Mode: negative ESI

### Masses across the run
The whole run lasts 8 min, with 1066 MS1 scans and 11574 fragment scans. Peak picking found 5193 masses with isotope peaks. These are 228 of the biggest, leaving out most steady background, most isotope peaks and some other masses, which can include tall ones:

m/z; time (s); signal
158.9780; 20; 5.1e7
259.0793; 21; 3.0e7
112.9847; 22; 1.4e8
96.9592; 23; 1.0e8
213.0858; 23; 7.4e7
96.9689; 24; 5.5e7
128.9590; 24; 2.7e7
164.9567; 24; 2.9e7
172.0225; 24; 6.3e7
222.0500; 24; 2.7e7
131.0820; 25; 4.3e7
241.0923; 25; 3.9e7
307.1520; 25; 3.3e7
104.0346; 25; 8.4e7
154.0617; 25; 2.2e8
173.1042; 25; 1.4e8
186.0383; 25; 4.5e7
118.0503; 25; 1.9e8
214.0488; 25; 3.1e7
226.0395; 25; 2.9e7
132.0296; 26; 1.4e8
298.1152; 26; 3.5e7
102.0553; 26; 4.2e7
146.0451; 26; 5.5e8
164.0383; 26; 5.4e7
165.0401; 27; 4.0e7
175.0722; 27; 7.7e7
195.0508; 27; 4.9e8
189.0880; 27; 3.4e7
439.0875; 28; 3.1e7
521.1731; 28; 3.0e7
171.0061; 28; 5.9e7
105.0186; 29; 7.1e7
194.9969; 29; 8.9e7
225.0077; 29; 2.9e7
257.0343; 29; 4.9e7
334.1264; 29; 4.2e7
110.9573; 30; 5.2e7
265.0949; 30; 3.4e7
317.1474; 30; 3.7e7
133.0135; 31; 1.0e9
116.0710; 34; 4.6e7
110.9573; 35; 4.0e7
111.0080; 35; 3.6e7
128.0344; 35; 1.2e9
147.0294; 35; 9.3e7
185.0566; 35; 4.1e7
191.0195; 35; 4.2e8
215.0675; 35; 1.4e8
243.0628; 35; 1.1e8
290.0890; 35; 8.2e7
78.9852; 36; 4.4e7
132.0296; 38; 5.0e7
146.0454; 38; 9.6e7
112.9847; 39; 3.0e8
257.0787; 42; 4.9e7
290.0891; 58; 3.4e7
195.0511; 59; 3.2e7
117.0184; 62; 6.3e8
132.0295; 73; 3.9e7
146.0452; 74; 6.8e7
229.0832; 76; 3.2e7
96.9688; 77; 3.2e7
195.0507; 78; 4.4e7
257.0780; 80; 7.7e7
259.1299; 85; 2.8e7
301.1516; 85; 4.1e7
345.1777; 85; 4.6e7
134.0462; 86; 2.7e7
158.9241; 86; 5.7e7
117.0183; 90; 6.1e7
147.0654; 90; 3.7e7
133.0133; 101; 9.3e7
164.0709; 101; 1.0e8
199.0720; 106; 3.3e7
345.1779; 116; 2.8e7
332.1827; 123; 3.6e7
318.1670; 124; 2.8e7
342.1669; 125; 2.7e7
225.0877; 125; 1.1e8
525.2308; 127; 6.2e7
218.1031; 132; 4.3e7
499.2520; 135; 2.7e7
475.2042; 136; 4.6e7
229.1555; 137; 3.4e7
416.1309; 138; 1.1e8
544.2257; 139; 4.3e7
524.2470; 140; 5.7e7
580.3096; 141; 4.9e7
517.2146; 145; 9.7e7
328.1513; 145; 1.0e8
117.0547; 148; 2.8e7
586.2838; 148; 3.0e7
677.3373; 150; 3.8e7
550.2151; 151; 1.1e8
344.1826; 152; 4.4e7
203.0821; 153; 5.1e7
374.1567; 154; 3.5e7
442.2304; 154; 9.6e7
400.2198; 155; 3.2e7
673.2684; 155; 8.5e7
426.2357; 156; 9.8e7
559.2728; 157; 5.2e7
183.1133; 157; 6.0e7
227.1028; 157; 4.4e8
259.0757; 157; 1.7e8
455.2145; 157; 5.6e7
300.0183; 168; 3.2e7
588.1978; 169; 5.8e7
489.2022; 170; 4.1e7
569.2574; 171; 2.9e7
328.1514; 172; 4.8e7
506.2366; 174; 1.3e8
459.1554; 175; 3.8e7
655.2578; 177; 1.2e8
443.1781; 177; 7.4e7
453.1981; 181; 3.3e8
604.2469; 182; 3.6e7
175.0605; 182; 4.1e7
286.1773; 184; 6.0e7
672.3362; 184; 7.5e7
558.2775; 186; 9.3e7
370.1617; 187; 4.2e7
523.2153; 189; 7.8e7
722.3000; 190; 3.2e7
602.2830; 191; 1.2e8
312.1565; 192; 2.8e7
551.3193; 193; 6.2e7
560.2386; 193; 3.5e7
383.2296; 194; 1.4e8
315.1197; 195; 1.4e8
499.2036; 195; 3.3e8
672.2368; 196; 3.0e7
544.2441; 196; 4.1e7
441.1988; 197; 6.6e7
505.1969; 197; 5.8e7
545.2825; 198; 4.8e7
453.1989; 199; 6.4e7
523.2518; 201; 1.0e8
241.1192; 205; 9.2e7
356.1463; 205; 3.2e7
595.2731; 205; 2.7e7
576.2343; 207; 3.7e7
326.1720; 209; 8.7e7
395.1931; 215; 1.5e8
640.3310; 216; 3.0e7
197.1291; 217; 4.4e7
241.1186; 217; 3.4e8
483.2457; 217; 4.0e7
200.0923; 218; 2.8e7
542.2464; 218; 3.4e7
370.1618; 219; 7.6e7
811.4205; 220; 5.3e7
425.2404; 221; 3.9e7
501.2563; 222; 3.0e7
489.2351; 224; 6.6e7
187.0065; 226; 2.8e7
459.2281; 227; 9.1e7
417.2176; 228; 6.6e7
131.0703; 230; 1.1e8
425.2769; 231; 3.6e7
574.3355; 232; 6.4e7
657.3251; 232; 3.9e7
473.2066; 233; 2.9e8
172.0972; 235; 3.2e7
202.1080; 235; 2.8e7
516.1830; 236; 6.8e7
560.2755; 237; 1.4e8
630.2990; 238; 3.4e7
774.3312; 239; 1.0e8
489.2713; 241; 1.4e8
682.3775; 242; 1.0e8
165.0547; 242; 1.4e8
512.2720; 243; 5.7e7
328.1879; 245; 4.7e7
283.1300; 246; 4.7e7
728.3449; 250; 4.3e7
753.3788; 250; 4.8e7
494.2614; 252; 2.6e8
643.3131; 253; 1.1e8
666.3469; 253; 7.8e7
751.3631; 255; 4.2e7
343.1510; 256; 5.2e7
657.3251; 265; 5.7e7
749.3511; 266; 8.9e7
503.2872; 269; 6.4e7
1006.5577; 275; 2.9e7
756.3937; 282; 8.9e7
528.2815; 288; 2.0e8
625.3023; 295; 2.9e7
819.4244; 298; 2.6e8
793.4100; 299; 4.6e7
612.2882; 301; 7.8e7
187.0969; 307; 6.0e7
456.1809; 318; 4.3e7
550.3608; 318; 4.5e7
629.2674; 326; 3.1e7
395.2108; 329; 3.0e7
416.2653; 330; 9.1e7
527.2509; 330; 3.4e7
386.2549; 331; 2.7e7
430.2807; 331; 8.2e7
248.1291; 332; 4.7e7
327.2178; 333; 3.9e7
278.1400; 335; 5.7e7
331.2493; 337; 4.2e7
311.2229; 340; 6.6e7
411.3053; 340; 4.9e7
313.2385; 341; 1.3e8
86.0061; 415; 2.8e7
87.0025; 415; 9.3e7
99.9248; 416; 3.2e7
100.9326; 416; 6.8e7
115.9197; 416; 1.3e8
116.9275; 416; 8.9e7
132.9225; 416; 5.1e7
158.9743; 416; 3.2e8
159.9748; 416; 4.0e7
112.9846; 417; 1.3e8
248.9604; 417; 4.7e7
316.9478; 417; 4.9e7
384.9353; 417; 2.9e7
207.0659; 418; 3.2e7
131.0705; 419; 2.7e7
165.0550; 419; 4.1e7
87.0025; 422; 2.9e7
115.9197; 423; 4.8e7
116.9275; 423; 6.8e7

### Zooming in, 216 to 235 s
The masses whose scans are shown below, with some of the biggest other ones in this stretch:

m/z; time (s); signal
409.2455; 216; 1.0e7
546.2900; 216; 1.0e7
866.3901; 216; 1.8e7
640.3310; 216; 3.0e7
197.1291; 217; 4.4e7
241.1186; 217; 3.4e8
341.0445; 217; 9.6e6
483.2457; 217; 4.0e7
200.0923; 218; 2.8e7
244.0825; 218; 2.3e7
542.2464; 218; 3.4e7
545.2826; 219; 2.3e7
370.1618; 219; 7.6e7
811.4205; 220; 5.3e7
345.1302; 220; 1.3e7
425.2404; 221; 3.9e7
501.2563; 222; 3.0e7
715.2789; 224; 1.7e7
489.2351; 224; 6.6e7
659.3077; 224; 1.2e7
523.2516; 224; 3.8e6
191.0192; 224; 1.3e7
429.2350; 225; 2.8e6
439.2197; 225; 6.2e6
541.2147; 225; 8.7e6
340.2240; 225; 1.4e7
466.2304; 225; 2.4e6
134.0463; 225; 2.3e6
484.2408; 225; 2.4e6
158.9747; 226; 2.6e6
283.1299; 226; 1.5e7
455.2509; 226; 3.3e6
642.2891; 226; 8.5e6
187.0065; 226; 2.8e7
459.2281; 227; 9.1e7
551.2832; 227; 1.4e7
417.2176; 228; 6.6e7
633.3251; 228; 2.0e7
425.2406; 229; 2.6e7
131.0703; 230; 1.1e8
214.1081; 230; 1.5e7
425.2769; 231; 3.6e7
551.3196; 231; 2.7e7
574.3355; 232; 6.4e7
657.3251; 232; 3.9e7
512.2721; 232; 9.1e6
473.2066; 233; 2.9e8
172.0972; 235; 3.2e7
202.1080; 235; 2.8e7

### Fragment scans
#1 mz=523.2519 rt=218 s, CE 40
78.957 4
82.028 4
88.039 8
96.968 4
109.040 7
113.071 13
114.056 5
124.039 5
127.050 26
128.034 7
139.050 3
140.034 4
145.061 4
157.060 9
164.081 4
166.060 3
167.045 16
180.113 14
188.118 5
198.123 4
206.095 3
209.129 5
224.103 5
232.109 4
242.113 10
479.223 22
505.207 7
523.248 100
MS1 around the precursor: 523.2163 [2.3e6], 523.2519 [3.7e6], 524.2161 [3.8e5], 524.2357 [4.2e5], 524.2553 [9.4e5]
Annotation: By mass alone: 140.034 C6H6NO3-, 128.034 C5H6NO3-, 114.056 C5H8NO2-, 113.071 C5H9N2O-, 109.040 C5H5N2O-, 88.039 C3H6NO2-.

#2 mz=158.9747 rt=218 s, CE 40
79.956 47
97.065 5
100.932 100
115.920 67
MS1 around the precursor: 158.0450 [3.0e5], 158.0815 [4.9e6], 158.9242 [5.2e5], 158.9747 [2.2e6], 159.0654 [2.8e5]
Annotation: Likely inorganic or metal-containing ion. Confidence 0.80.

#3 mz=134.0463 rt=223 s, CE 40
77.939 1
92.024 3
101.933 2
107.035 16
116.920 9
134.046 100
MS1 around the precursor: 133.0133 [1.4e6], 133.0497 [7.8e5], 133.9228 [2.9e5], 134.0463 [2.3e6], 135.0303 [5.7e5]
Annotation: Ion formula C4H8NO4-; adduct and structure open. May be an in-source fragment. Confidence 0.97.
Peak formulas, by exact mass:
107.035 C3H7O4-
134.046 C4H8NO4- precursor

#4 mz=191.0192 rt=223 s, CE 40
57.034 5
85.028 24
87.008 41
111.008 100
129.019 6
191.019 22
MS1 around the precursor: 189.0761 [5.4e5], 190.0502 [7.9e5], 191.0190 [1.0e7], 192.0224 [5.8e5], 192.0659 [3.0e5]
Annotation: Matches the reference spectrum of Citric acid. Formula C6H8O7, ion [M-H]-, structure O=C(O)CC(O)(CC(=O)O)C(=O)O.
Peak formulas, by exact mass:
57.034 C3H5O-
85.028 C4H5O2-
87.008 C3H3O3-
111.008 C5H3O3-
129.019 C5H5O4-
191.019 C6H7O7- precursor

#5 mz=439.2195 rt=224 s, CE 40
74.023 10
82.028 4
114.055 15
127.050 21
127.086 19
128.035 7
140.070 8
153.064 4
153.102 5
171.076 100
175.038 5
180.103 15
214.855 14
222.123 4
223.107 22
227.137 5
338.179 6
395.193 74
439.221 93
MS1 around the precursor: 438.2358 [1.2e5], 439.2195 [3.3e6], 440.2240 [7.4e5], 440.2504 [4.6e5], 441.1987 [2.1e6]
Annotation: Formula candidates: C20H31N4O7-, score 0.15. By mass alone: 128.035 C5H6NO3-, 114.055 C5H8NO2-, 74.023 C2H4NO2-.

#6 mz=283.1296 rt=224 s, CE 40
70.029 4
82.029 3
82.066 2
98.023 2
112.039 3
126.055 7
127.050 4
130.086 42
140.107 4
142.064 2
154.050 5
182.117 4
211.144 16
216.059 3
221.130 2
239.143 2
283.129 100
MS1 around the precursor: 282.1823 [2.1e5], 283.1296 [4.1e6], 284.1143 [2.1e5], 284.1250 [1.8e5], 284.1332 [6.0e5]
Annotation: Best ion formula, uncertain: C13H19N2O5-. Confidence 0.51.
Peak formulas, by exact mass:
70.029 C3H4NO-
82.029 C4H4NO-
82.066 C5H8N-
98.023 C4H4NO2-
112.039 C5H6NO2-
126.055 C6H8NO2-
127.050 C5H7N2O2-
130.086 C6H12NO2-
140.107 C8H14NO-
142.064 C10H8N-
154.050 C7H8NO3-
182.117 C10H16NO2-
211.144 C11H19N2O2-
283.129 C13H19N2O5- precursor

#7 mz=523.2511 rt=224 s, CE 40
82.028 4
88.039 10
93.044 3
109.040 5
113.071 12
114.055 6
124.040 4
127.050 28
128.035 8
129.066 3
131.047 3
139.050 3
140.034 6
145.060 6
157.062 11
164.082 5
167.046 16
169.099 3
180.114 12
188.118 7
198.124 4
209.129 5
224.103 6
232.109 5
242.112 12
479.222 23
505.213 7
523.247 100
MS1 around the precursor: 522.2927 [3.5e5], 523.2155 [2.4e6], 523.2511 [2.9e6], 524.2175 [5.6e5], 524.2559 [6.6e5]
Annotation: By mass alone: 140.034 C6H6NO3-, 128.035 C5H6NO3-, 88.039 C3H6NO2-.

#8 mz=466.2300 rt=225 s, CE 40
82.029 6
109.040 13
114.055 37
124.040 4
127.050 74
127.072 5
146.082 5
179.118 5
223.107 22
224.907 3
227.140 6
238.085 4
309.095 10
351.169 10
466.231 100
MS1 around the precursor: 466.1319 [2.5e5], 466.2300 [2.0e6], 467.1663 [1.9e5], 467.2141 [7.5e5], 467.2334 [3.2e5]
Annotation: Best ion formula, uncertain: C21H32N5O7-. Confidence 0.60.
Peak formulas, by exact mass:
82.029 C4H4NO-
109.040 C5H5N2O-
114.055 C5H8NO2-
124.040 C6H6NO2-
127.050 C5H7N2O2-
146.082 C6H12NO3-
179.118 C10H15N2O-
223.107 C11H15N2O3-
227.140 C11H19N2O3-
238.085 C15H12NO2-
309.095 C15H17O7-
466.231 C21H32N5O7- precursor

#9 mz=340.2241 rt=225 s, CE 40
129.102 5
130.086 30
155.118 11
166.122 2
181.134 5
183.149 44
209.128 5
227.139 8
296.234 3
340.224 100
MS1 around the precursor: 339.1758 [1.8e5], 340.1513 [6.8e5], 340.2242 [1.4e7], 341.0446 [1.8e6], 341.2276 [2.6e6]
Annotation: Neutral formula C17H31N3O4 ([M-H]-); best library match diprotin A, SMILES CCC(C)C(N)C(=O)N1CCCC1C(=O)NC(C(=O)O)C(C)CC. Stereochemistry is not determined.
Peak formulas, by exact mass:
129.102 C6H13N2O-
130.086 C6H12NO2-
155.118 C8H15N2O-
183.149 C10H19N2O-
209.128 C11H17N2O2-
227.139 C11H19N2O3-
296.234 C16H30N3O2-
340.224 C17H30N3O4- precursor

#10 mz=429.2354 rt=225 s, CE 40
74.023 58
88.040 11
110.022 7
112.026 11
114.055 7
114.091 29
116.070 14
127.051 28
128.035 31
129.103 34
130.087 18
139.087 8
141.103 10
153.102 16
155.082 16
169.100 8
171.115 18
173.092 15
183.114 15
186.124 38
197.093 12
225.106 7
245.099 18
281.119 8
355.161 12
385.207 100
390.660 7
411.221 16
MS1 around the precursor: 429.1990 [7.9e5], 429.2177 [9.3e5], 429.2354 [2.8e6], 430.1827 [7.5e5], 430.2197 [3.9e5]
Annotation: Ion formula C19H33N4O7-; adduct and structure open. Confidence 0.97. Class: Polypeptides. Another ion of the same compound would help confirm this.
Peak formulas, by exact mass:
74.023 C2H4NO2-
88.040 C3H6NO2-
114.055 C5H8NO2-
114.091 C6H12NO-
116.070 C5H10NO2-
127.051 C5H7N2O2-
128.035 C5H6NO3-
129.103 C6H13N2O-
130.087 C6H12NO2-
139.087 C7H11N2O-
141.103 C7H13N2O-
153.102 C8H13N2O-
155.082 C7H11N2O2-
169.100 C13H13-
171.115 C13H15-
173.092 C7H13N2O3-
186.124 C8H16N3O2-
225.106 C7H17N2O6-
355.161 C15H23N4O6-
385.207 C17H29N4O6-
411.221 C19H31N4O6-

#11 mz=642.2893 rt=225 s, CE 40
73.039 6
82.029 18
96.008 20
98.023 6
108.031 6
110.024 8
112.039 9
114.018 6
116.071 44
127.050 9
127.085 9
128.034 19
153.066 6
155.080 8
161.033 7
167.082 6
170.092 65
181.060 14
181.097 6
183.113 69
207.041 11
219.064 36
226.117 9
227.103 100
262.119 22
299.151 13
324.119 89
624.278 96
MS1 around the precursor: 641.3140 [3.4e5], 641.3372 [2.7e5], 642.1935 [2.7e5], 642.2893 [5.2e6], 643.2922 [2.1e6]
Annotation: Formula candidates: C30H40N7O9-, score 0.21. Neutral losses: H2O to 624.278. By mass alone: 128.034 C5H6NO3-, 116.071 C5H10NO2-, 114.018 C4H4NO3-, 112.039 C5H6NO2-, 110.024 C5H4NO2-, 73.039 C2H5N2O-.

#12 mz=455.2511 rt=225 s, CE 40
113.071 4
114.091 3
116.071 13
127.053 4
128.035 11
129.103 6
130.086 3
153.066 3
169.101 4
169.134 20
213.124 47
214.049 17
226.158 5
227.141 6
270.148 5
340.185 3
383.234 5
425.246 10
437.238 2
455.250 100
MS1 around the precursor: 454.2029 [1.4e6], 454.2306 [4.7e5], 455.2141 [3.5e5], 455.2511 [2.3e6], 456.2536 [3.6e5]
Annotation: Best ion formula, uncertain: C21H35N4O7-. Another ion of the same compound would help confirm this. Confidence 0.85.
Peak formulas, by exact mass:
113.071 C5H9N2O-
114.091 C6H12NO-
116.071 C5H10NO2-
128.035 C5H6NO3-
129.103 C6H13N2O-
130.086 C6H12NO2-
153.066 C7H9N2O2-
169.101 C13H13-
169.134 C9H17N2O-
213.124 C10H17N2O3-
214.049 C12H8NO3-
226.158 C16H20N-
227.141 C16H19O-
340.185 C16H26N3O5-
437.238 C21H33N4O6-
455.250 C21H35N4O7- precursor

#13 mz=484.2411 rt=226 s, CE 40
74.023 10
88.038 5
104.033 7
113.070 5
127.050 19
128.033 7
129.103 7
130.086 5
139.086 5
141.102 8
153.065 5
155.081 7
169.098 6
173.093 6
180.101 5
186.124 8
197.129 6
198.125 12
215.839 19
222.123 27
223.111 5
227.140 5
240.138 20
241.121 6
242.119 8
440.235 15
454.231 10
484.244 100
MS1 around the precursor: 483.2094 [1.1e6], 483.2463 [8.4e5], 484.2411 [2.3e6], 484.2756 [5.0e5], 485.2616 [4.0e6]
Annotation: By mass alone: 129.103 C6H13N2O-, 104.033 C3H6NO3-, 88.038 C3H6NO2-, 74.023 C2H4NO2-. Possible markers: 74.023 (glycinate).

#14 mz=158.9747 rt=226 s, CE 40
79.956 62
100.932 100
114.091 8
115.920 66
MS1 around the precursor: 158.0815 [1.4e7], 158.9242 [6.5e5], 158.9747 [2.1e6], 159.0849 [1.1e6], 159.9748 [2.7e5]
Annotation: Likely inorganic or metal-containing ion. Confidence 0.80. The spectrum may be mixed.

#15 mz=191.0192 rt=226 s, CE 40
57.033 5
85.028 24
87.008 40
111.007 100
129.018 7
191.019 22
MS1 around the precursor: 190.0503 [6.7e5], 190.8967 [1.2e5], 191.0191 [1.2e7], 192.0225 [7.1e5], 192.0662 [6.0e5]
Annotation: Putatively Citric acid (C6H8O7, [M-H]-): O=C(O)CC(O)(CC(=O)O)C(=O)O.
Peak formulas, by exact mass:
57.033 C3H5O-
85.028 C4H5O2-
87.008 C3H3O3-
111.007 C5H3O3-
129.018 C5H5O4-
191.019 C6H7O7- precursor

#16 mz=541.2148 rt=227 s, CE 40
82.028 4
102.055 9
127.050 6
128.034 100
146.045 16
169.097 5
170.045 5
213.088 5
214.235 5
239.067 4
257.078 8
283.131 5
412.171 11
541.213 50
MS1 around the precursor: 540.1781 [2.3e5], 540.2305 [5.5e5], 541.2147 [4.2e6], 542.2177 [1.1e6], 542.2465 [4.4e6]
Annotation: Formula candidates: C35H29N2O4-, score 0.12. Neutral losses: C5H7NO3 to 412.171. By mass alone: 128.034 C5H6NO3-, 102.055 C4H8NO2-.

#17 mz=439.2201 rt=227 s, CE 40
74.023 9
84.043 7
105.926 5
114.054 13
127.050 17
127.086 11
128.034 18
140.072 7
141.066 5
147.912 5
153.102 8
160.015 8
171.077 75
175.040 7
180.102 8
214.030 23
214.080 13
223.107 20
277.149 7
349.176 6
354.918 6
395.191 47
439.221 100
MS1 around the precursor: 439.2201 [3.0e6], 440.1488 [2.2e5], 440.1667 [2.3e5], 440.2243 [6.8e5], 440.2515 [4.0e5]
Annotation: Formula candidates: C20H31N4O7-, score 0.11. By mass alone: 74.023 C2H4NO2-.

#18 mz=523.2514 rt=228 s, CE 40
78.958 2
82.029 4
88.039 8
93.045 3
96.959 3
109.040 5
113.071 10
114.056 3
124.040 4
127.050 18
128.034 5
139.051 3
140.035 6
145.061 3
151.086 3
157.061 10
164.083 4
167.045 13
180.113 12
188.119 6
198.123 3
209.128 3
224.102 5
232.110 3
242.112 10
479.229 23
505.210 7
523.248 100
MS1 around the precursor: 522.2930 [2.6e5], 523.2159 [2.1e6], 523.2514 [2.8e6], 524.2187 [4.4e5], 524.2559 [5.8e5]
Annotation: By mass alone: 128.034 C5H6NO3-, 124.040 C6H6NO2-, 114.056 C5H8NO2-, 113.071 C5H9N2O-, 88.039 C3H6NO2-, 82.029 C4H4NO-.

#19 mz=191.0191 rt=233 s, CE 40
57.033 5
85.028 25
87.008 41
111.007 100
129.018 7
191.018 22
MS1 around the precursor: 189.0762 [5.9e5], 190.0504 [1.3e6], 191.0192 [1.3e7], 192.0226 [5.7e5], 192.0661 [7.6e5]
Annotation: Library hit: Citric acid; C6H8O7; [M-H]-; O=C(O)CC(O)(CC(=O)O)C(=O)O.
Peak formulas, by exact mass:
57.033 C3H5O-
85.028 C4H5O2-
87.008 C3H3O3-
111.007 C5H3O3-
129.018 C5H5O4-
191.018 C6H7O7- precursor

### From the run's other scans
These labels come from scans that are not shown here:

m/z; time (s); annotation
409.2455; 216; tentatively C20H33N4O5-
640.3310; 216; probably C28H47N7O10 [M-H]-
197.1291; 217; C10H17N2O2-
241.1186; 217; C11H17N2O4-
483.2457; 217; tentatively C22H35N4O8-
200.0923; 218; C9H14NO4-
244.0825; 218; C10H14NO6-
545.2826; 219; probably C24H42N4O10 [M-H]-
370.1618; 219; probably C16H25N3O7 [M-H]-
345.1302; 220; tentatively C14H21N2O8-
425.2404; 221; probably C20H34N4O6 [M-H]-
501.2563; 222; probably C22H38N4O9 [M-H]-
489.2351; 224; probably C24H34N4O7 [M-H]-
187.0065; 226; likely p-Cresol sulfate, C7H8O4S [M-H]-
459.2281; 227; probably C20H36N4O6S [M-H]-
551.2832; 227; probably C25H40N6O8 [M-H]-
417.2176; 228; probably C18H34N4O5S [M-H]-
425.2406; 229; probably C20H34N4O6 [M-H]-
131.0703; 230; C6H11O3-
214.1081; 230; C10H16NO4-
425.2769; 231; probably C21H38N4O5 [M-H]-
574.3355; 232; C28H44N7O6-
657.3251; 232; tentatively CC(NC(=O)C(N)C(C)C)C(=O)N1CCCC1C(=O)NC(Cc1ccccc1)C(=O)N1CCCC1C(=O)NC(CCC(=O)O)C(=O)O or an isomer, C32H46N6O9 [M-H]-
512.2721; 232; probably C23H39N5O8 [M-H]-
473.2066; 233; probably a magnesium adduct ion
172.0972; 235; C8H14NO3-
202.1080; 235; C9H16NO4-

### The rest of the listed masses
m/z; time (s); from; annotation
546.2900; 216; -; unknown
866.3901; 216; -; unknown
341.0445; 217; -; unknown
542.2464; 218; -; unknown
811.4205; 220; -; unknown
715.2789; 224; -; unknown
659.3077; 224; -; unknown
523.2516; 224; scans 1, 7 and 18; unknown
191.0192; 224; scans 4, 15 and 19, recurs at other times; putatively Citric acid, C6H8O7 [M-H]- (perhaps background, or a peak's tail)
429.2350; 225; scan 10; probably C19H33N4O7-
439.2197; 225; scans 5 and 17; unknown
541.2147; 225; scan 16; unknown
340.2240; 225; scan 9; putatively diprotin A or an isomer, C17H31N3O4 [M-H]-
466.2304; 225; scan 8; tentatively C21H32N5O7-
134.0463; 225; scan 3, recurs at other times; probably C4H8NO4- (perhaps background, or a peak's tail)
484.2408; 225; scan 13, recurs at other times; unknown (perhaps background, or a peak's tail)
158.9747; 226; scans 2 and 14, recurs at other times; probably an inorganic or metal-containing ion (perhaps background, or a peak's tail)
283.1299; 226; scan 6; tentatively C13H19N2O5-
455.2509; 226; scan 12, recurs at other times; tentatively C21H35N4O7- (perhaps background, or a peak's tail)
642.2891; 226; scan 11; unknown
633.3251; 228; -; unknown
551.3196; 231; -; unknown